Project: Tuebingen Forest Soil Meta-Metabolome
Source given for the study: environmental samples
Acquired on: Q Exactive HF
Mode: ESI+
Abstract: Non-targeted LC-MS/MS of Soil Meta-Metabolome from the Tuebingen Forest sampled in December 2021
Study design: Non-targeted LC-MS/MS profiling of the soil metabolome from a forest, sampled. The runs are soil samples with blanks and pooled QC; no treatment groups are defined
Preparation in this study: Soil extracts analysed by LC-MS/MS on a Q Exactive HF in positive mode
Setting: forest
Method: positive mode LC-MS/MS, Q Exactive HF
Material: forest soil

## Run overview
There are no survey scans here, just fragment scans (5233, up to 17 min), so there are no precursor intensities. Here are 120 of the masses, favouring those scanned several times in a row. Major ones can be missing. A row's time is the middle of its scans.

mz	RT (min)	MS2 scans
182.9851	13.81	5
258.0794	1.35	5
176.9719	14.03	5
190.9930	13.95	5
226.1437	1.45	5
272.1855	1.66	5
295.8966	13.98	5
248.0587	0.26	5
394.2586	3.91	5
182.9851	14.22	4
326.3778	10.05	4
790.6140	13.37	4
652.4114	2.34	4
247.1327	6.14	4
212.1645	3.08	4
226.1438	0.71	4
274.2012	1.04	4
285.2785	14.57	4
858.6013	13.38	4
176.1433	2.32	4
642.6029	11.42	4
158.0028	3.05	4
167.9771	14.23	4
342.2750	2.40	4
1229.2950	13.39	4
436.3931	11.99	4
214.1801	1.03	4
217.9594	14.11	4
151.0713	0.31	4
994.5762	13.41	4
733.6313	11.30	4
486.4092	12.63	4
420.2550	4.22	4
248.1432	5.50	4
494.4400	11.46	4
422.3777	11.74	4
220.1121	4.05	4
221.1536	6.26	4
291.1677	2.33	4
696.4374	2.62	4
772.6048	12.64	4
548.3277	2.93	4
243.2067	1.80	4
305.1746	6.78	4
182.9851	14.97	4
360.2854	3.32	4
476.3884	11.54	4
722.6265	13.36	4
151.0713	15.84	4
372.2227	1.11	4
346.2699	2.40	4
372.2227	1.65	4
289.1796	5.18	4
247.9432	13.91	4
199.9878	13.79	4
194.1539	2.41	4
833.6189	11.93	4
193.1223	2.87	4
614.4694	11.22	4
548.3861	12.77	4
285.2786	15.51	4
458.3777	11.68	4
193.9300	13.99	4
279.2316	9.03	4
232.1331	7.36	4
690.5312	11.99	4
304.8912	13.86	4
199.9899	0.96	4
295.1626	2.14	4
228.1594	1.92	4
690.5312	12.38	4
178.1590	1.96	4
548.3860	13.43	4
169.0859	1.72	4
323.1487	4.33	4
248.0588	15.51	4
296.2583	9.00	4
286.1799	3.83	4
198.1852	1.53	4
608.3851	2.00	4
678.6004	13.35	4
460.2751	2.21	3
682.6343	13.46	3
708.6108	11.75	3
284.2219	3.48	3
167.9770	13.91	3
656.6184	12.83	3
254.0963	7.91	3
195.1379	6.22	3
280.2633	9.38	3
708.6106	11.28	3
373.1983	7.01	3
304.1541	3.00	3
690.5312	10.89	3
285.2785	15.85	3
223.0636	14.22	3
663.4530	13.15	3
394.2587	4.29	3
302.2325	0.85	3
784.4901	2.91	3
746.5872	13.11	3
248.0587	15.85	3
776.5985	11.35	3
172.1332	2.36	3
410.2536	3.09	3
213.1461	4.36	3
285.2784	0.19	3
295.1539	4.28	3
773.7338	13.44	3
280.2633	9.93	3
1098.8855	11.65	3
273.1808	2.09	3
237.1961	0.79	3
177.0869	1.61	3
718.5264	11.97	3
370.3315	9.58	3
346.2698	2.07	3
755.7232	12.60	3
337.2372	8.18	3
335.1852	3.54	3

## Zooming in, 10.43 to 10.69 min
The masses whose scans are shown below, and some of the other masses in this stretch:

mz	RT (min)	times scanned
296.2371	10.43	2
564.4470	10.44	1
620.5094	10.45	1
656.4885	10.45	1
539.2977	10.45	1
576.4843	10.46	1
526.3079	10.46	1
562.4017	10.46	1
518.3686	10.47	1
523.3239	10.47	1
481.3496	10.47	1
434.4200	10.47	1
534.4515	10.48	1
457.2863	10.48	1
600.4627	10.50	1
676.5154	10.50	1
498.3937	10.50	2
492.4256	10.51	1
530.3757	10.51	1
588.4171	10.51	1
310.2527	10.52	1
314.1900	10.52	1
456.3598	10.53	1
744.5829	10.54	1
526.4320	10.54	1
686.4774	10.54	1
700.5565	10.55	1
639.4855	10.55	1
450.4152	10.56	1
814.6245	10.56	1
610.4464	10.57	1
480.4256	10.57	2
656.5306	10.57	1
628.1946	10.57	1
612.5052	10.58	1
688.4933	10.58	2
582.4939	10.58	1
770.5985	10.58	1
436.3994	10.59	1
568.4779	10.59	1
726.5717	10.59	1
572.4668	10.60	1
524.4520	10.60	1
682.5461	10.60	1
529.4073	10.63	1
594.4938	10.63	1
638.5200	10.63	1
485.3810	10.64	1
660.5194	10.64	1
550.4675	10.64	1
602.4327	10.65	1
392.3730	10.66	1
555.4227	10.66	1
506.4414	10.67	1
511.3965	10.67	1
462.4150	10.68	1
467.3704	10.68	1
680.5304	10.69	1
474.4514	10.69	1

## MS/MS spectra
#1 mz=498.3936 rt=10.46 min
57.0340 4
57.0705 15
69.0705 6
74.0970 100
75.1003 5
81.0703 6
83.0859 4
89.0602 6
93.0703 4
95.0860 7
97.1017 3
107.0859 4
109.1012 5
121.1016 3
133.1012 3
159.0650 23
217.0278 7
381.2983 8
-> The ion is C32H52NO3+.
Peak formulas, by exact mass:
- 57.0340 = C3H5O+
- 57.0705 = C4H9+
- 69.0705 = C5H9+
- 74.0970 = C4H12N+
- 81.0703 = C6H9+
- 83.0859 = C6H11+
- 95.0860 = C7H11+
- 107.0859 = C8H11+
- 109.1012 = C8H13+

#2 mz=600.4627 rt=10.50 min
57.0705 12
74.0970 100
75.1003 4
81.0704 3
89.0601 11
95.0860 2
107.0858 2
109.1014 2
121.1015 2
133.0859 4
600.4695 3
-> Fragments with one fitting formula: 89.0601 C4H9O2+, 74.0970 C4H12N+. Ranked ion formulas (unconfirmed): C37H62NO5+, score 0.69.

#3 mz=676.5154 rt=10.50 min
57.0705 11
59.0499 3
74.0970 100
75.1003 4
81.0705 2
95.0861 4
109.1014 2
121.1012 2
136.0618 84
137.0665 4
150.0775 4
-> Fragments with one fitting formula: 136.0618 C5H6N5+, 74.0970 C4H12N+. Possible markers: 136.0618 (protonated adenine).

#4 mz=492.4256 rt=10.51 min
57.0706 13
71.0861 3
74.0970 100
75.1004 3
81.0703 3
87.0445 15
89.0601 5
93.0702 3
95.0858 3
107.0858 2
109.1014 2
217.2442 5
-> Ion formula probably C27H58NO6+. This ion alone may not settle the call.
Peak formulas, by exact mass:
- 57.0706 = C4H9+
- 74.0970 = C4H12N+
- 87.0445 = C4H7O2+

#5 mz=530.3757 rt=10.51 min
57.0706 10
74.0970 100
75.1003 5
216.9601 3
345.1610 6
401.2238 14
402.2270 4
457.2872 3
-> Fragments with one fitting formula: 74.0970 C4H12N+. Ranked ion formulas (unconfirmed): C32H53NO3P+, score 0.18.

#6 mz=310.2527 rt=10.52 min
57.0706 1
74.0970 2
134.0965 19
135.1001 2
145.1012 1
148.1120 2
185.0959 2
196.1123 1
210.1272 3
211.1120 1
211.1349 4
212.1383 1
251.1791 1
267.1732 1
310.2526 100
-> The ion is C22H32N+.
Peak formulas, by exact mass:
- 57.0706 = C4H9+
- 74.0970 = C4H12N+
- 134.0965 = C9H12N+ (C13H20 lost)
- 148.1120 = C10H14N+ (C12H18 lost)
- 196.1123 = C14H14N+ (C8H18 lost)
- 210.1272 = C15H16N+ (C7H16 lost)
- 310.2526 = C22H32N+ precursor

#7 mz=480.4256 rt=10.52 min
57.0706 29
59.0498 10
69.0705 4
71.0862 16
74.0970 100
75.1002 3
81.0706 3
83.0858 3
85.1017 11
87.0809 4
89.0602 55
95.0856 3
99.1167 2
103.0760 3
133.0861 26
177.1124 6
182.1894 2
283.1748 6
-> The ion is C26H58NO6+. Class: Organooxygen compounds.
Peak formulas, by exact mass:
- 57.0706 = C4H9+
- 59.0498 = C3H7O+
- 69.0705 = C5H9+
- 71.0862 = C5H11+
- 85.1017 = C6H13+
- 87.0809 = C5H11O+

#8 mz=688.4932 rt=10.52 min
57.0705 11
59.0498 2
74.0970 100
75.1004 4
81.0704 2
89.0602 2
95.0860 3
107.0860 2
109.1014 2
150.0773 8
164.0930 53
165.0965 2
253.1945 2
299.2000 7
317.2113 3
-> Fragments with one fitting formula: 164.0930 C7H10N5+, 150.0773 C6H8N5+, 74.0970 C4H12N+.

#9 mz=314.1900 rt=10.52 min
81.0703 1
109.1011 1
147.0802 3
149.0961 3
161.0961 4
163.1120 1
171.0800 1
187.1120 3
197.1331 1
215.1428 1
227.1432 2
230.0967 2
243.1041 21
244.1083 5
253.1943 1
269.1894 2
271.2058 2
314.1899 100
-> Fragments with one fitting formula: 163.1120 C11H15O+, 149.0961 C10H13O+, 81.0703 C6H9+. Ranked ion formulas (unconfirmed): C23H24N+, score 0.38.

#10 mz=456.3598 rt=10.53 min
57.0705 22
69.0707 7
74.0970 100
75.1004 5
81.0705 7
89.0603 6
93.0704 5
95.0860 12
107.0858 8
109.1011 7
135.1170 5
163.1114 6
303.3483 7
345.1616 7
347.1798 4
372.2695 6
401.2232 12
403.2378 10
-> Fragments with one fitting formula: 109.1011 C8H13+, 107.0858 C8H11+, 95.0860 C7H11+, 89.0603 C4H9O2+, 81.0705 C6H9+, 74.0970 C4H12N+. Ranked ion formulas (unconfirmed): C26H51NO3P+, score 0.14.

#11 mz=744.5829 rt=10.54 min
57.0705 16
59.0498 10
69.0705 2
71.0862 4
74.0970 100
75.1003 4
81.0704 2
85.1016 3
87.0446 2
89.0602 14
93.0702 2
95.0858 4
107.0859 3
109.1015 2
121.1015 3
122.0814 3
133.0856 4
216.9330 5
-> The ion is C38H82NO12+.
Peak formulas, by exact mass:
- 57.0705 = C4H9+
- 59.0498 = C3H7O+
- 71.0862 = C5H11+
- 89.0602 = C4H9O2+

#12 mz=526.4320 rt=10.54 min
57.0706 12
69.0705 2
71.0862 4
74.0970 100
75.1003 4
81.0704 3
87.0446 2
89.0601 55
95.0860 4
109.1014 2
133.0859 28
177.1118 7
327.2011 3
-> The ion is C27H60NO8+. Class: Organooxygen compounds.
Peak formulas, by exact mass:
- 57.0706 = C4H9+
- 71.0862 = C5H11+

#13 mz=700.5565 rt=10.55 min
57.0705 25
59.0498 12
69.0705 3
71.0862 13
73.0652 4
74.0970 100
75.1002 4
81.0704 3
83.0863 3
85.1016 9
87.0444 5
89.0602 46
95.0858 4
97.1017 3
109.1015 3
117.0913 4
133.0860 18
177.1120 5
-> The ion is C36H78NO11+. Class: Organooxygen compounds.
Peak formulas, by exact mass:
- 57.0705 = C4H9+
- 59.0498 = C3H7O+
- 71.0862 = C5H11+
- 73.0652 = C4H9O+
- 85.1016 = C6H13+
- 87.0444 = C4H7O2+
- 89.0602 = C4H9O2+
- 117.0913 = C6H13O2+
- 177.1120 = C8H17O4+

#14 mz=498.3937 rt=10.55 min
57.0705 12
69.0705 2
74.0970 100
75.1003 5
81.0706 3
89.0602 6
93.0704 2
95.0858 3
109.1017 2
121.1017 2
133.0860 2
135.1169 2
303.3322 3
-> The ion is C32H52NO3+.
Peak formulas, by exact mass:
- 57.0705 = C4H9+
- 74.0970 = C4H12N+

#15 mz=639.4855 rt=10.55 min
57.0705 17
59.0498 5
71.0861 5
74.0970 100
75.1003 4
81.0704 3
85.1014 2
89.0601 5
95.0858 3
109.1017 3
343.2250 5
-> Fragments with one fitting formula: 89.0601 C4H9O2+, 74.0970 C4H12N+.

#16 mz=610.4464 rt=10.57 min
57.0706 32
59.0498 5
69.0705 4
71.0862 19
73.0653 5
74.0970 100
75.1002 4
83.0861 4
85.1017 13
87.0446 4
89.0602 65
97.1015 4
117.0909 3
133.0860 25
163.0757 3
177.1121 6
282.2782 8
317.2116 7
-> Ion formula probably C38H60NO5+.
Peak formulas, by exact mass:
- 57.0706 = C4H9+
- 59.0498 = C3H7O+
- 69.0705 = C5H9+
- 71.0862 = C5H11+
- 73.0653 = C4H9O+
- 74.0970 = C4H12N+
- 85.1017 = C6H13+
- 317.2116 = C20H29O3+

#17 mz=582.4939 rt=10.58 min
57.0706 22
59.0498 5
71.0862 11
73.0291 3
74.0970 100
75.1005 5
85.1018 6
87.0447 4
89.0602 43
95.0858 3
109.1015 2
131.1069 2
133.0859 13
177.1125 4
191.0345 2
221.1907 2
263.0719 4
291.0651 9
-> The ion is C31H68NO8+. Class: Organooxygen compounds.
Peak formulas, by exact mass:
- 57.0706 = C4H9+
- 59.0498 = C3H7O+
- 71.0862 = C5H11+
- 85.1018 = C6H13+

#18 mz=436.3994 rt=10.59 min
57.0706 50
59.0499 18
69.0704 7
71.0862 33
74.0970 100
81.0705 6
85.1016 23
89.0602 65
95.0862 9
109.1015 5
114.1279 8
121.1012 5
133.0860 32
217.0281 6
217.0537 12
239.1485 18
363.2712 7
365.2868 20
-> The ion is C24H54NO5+. Class: Organooxygen compounds.
Peak formulas, by exact mass:
- 57.0706 = C4H9+
- 59.0499 = C3H7O+
- 69.0704 = C5H9+
- 71.0862 = C5H11+
- 81.0705 = C6H9+
- 85.1016 = C6H13+
- 95.0862 = C7H11+
- 109.1015 = C8H13+

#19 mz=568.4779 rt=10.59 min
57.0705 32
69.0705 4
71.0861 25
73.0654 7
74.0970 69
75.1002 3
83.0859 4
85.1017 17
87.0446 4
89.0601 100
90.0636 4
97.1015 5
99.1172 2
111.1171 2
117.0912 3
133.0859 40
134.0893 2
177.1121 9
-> The ion is C30H66NO8+. Class: Organooxygen compounds.
Peak formulas, by exact mass:
- 57.0705 = C4H9+
- 71.0861 = C5H11+
- 73.0654 = C4H9O+
- 85.1017 = C6H13+
- 97.1015 = C7H13+

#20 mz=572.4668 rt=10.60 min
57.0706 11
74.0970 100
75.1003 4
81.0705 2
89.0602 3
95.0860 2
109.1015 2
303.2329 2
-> The ion is C36H62NO4+.
Peak formulas, by exact mass:
- 57.0706 = C4H9+

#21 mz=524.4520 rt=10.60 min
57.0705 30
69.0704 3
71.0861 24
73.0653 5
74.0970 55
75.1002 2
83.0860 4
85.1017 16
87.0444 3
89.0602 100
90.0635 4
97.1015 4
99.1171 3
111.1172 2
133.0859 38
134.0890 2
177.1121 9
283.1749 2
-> The ion is C28H62NO7+. Class: Organooxygen compounds.
Peak formulas, by exact mass:
- 57.0705 = C4H9+
- 71.0861 = C5H11+
- 73.0653 = C4H9O+
- 83.0860 = C6H11+
- 85.1017 = C6H13+
- 97.1015 = C7H13+

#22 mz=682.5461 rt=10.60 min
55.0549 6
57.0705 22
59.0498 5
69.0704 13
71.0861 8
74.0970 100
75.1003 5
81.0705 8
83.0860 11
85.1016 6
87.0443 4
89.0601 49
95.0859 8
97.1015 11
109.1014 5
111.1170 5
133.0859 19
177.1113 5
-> The ion is C36H76NO10+. This ion alone may not settle the call.
Peak formulas, by exact mass:
- 55.0549 = C4H7+
- 57.0705 = C4H9+
- 59.0498 = C3H7O+
- 69.0704 = C5H9+
- 71.0861 = C5H11+
- 74.0970 = C4H12N+
- 81.0705 = C6H9+
- 83.0860 = C6H11+
- 85.1016 = C6H13+
- 87.0443 = C4H7O2+
- 95.0859 = C7H11+
- 97.1015 = C7H13+
- 109.1014 = C8H13+
- 111.1170 = C8H15+

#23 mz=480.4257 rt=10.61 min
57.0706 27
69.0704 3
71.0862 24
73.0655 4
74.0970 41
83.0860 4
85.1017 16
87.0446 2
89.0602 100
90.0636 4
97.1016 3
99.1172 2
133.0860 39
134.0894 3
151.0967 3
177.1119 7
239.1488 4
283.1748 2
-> The ion is C26H58NO6+. Class: Organooxygen compounds.
Peak formulas, by exact mass:
- 57.0706 = C4H9+
- 71.0862 = C5H11+
- 73.0655 = C4H9O+
- 85.1017 = C6H13+
- 239.1488 = C10H23O6+

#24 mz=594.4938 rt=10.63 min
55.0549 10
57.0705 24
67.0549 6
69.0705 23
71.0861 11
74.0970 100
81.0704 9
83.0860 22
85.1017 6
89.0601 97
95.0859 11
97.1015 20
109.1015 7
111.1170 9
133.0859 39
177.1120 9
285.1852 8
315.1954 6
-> The ion is C32H68NO8+. Class: Organooxygen compounds.
Peak formulas, by exact mass:
- 55.0549 = C4H7+
- 57.0705 = C4H9+
- 67.0549 = C5H7+
- 69.0705 = C5H9+
- 71.0861 = C5H11+
- 81.0704 = C6H9+
- 83.0860 = C6H11+
- 85.1017 = C6H13+
- 95.0859 = C7H11+
- 97.1015 = C7H13+
- 109.1015 = C8H13+
- 111.1170 = C8H15+
- 285.1852 = C19H25O2+

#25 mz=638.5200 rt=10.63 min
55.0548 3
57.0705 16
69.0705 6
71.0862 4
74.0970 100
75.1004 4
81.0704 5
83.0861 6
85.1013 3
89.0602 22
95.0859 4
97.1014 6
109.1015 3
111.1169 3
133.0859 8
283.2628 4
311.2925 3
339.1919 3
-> The ion is C34H72NO9+. Class: Organooxygen compounds.
Peak formulas, by exact mass:
- 57.0705 = C4H9+
- 69.0705 = C5H9+
- 81.0704 = C6H9+
- 83.0861 = C6H11+
- 95.0859 = C7H11+
- 97.1014 = C7H13+

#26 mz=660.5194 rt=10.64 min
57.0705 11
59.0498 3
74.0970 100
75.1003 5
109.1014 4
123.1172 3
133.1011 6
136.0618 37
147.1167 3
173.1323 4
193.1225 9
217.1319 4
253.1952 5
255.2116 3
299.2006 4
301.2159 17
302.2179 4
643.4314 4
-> The ion is C40H70NO6+.
Peak formulas, by exact mass:
- 57.0705 = C4H9+
- 173.1323 = C13H17+
- 193.1225 = C12H17O2+
- 253.1952 = C19H25+
- 301.2159 = C20H29O2+

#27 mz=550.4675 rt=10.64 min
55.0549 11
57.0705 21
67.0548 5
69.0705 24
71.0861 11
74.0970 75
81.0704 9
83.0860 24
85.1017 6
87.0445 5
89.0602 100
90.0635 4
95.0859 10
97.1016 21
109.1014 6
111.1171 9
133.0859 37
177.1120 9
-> The ion is C30H64NO7+. Class: Organooxygen compounds.
Peak formulas, by exact mass:
- 55.0549 = C4H7+
- 57.0705 = C4H9+
- 67.0548 = C5H7+
- 69.0705 = C5H9+
- 71.0861 = C5H11+
- 81.0704 = C6H9+
- 83.0860 = C6H11+
- 85.1017 = C6H13+
- 87.0445 = C4H7O2+
- 95.0859 = C7H11+
- 97.1016 = C7H13+
- 109.1014 = C8H13+
- 111.1171 = C8H15+

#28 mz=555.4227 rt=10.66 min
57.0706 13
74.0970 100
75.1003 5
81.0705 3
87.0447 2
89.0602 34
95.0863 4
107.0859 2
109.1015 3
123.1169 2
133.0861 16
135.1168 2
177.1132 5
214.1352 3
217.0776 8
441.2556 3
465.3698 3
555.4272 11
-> Ion formula probably C30H60NaO7+. This ion alone may not settle the call. Much of the strong signal is not assigned to this ion.

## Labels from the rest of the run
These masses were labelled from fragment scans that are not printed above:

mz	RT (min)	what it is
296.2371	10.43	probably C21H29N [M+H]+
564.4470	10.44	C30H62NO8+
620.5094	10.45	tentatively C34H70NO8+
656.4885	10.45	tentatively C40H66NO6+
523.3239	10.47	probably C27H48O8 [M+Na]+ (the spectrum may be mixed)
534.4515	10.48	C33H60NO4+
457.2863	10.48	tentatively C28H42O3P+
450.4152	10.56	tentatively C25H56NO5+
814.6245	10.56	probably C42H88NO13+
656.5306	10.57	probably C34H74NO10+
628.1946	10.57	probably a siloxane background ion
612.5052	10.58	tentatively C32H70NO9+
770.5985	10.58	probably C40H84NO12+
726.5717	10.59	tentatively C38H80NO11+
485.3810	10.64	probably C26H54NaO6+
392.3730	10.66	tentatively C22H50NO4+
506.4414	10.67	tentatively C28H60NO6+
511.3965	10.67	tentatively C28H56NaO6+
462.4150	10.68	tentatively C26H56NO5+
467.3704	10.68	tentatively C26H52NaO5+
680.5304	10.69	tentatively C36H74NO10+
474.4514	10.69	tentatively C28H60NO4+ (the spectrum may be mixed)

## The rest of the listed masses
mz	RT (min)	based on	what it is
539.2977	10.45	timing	probably [M+K]+ of the molecule that gives 523.3239 (C27H48O8)
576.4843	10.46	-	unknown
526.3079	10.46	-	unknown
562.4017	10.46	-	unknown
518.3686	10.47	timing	probably [M+NH4]+ of the molecule that gives 523.3239 (C27H48O8)
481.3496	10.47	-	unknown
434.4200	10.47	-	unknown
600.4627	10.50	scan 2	unknown
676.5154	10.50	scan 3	unknown
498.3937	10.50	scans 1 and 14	C32H52NO3+
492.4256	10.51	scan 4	tentatively C27H58NO6+
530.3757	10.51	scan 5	unknown
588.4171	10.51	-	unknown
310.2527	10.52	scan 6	C22H32N+
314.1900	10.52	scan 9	unknown
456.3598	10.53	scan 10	unknown
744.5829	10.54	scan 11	C38H82NO12+
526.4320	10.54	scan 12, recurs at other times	C27H60NO8+ (perhaps background, or a peak's tail)
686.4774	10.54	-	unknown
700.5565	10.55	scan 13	C36H78NO11+
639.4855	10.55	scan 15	unknown
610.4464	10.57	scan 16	tentatively C38H60NO5+
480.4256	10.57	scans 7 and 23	C26H58NO6+
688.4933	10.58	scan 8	unknown
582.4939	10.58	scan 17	C31H68NO8+
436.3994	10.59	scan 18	C24H54NO5+
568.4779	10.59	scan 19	C30H66NO8+
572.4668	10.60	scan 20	C36H62NO4+
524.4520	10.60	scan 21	C28H62NO7+
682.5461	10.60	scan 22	probably C36H76NO10+
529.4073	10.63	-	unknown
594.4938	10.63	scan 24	C32H68NO8+
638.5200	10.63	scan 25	C34H72NO9+
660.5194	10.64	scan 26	C40H70NO6+
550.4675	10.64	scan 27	C30H64NO7+
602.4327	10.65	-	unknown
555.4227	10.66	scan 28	tentatively C30H60NaO7+ (the spectrum may be mixed)

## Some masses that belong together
- At 10.47 min, 3 masses probably come from one molecule, C27H48O8: 523.3239 [M+Na]+, 518.3686 [M+NH4]+ and 539.2977 [M+K]+.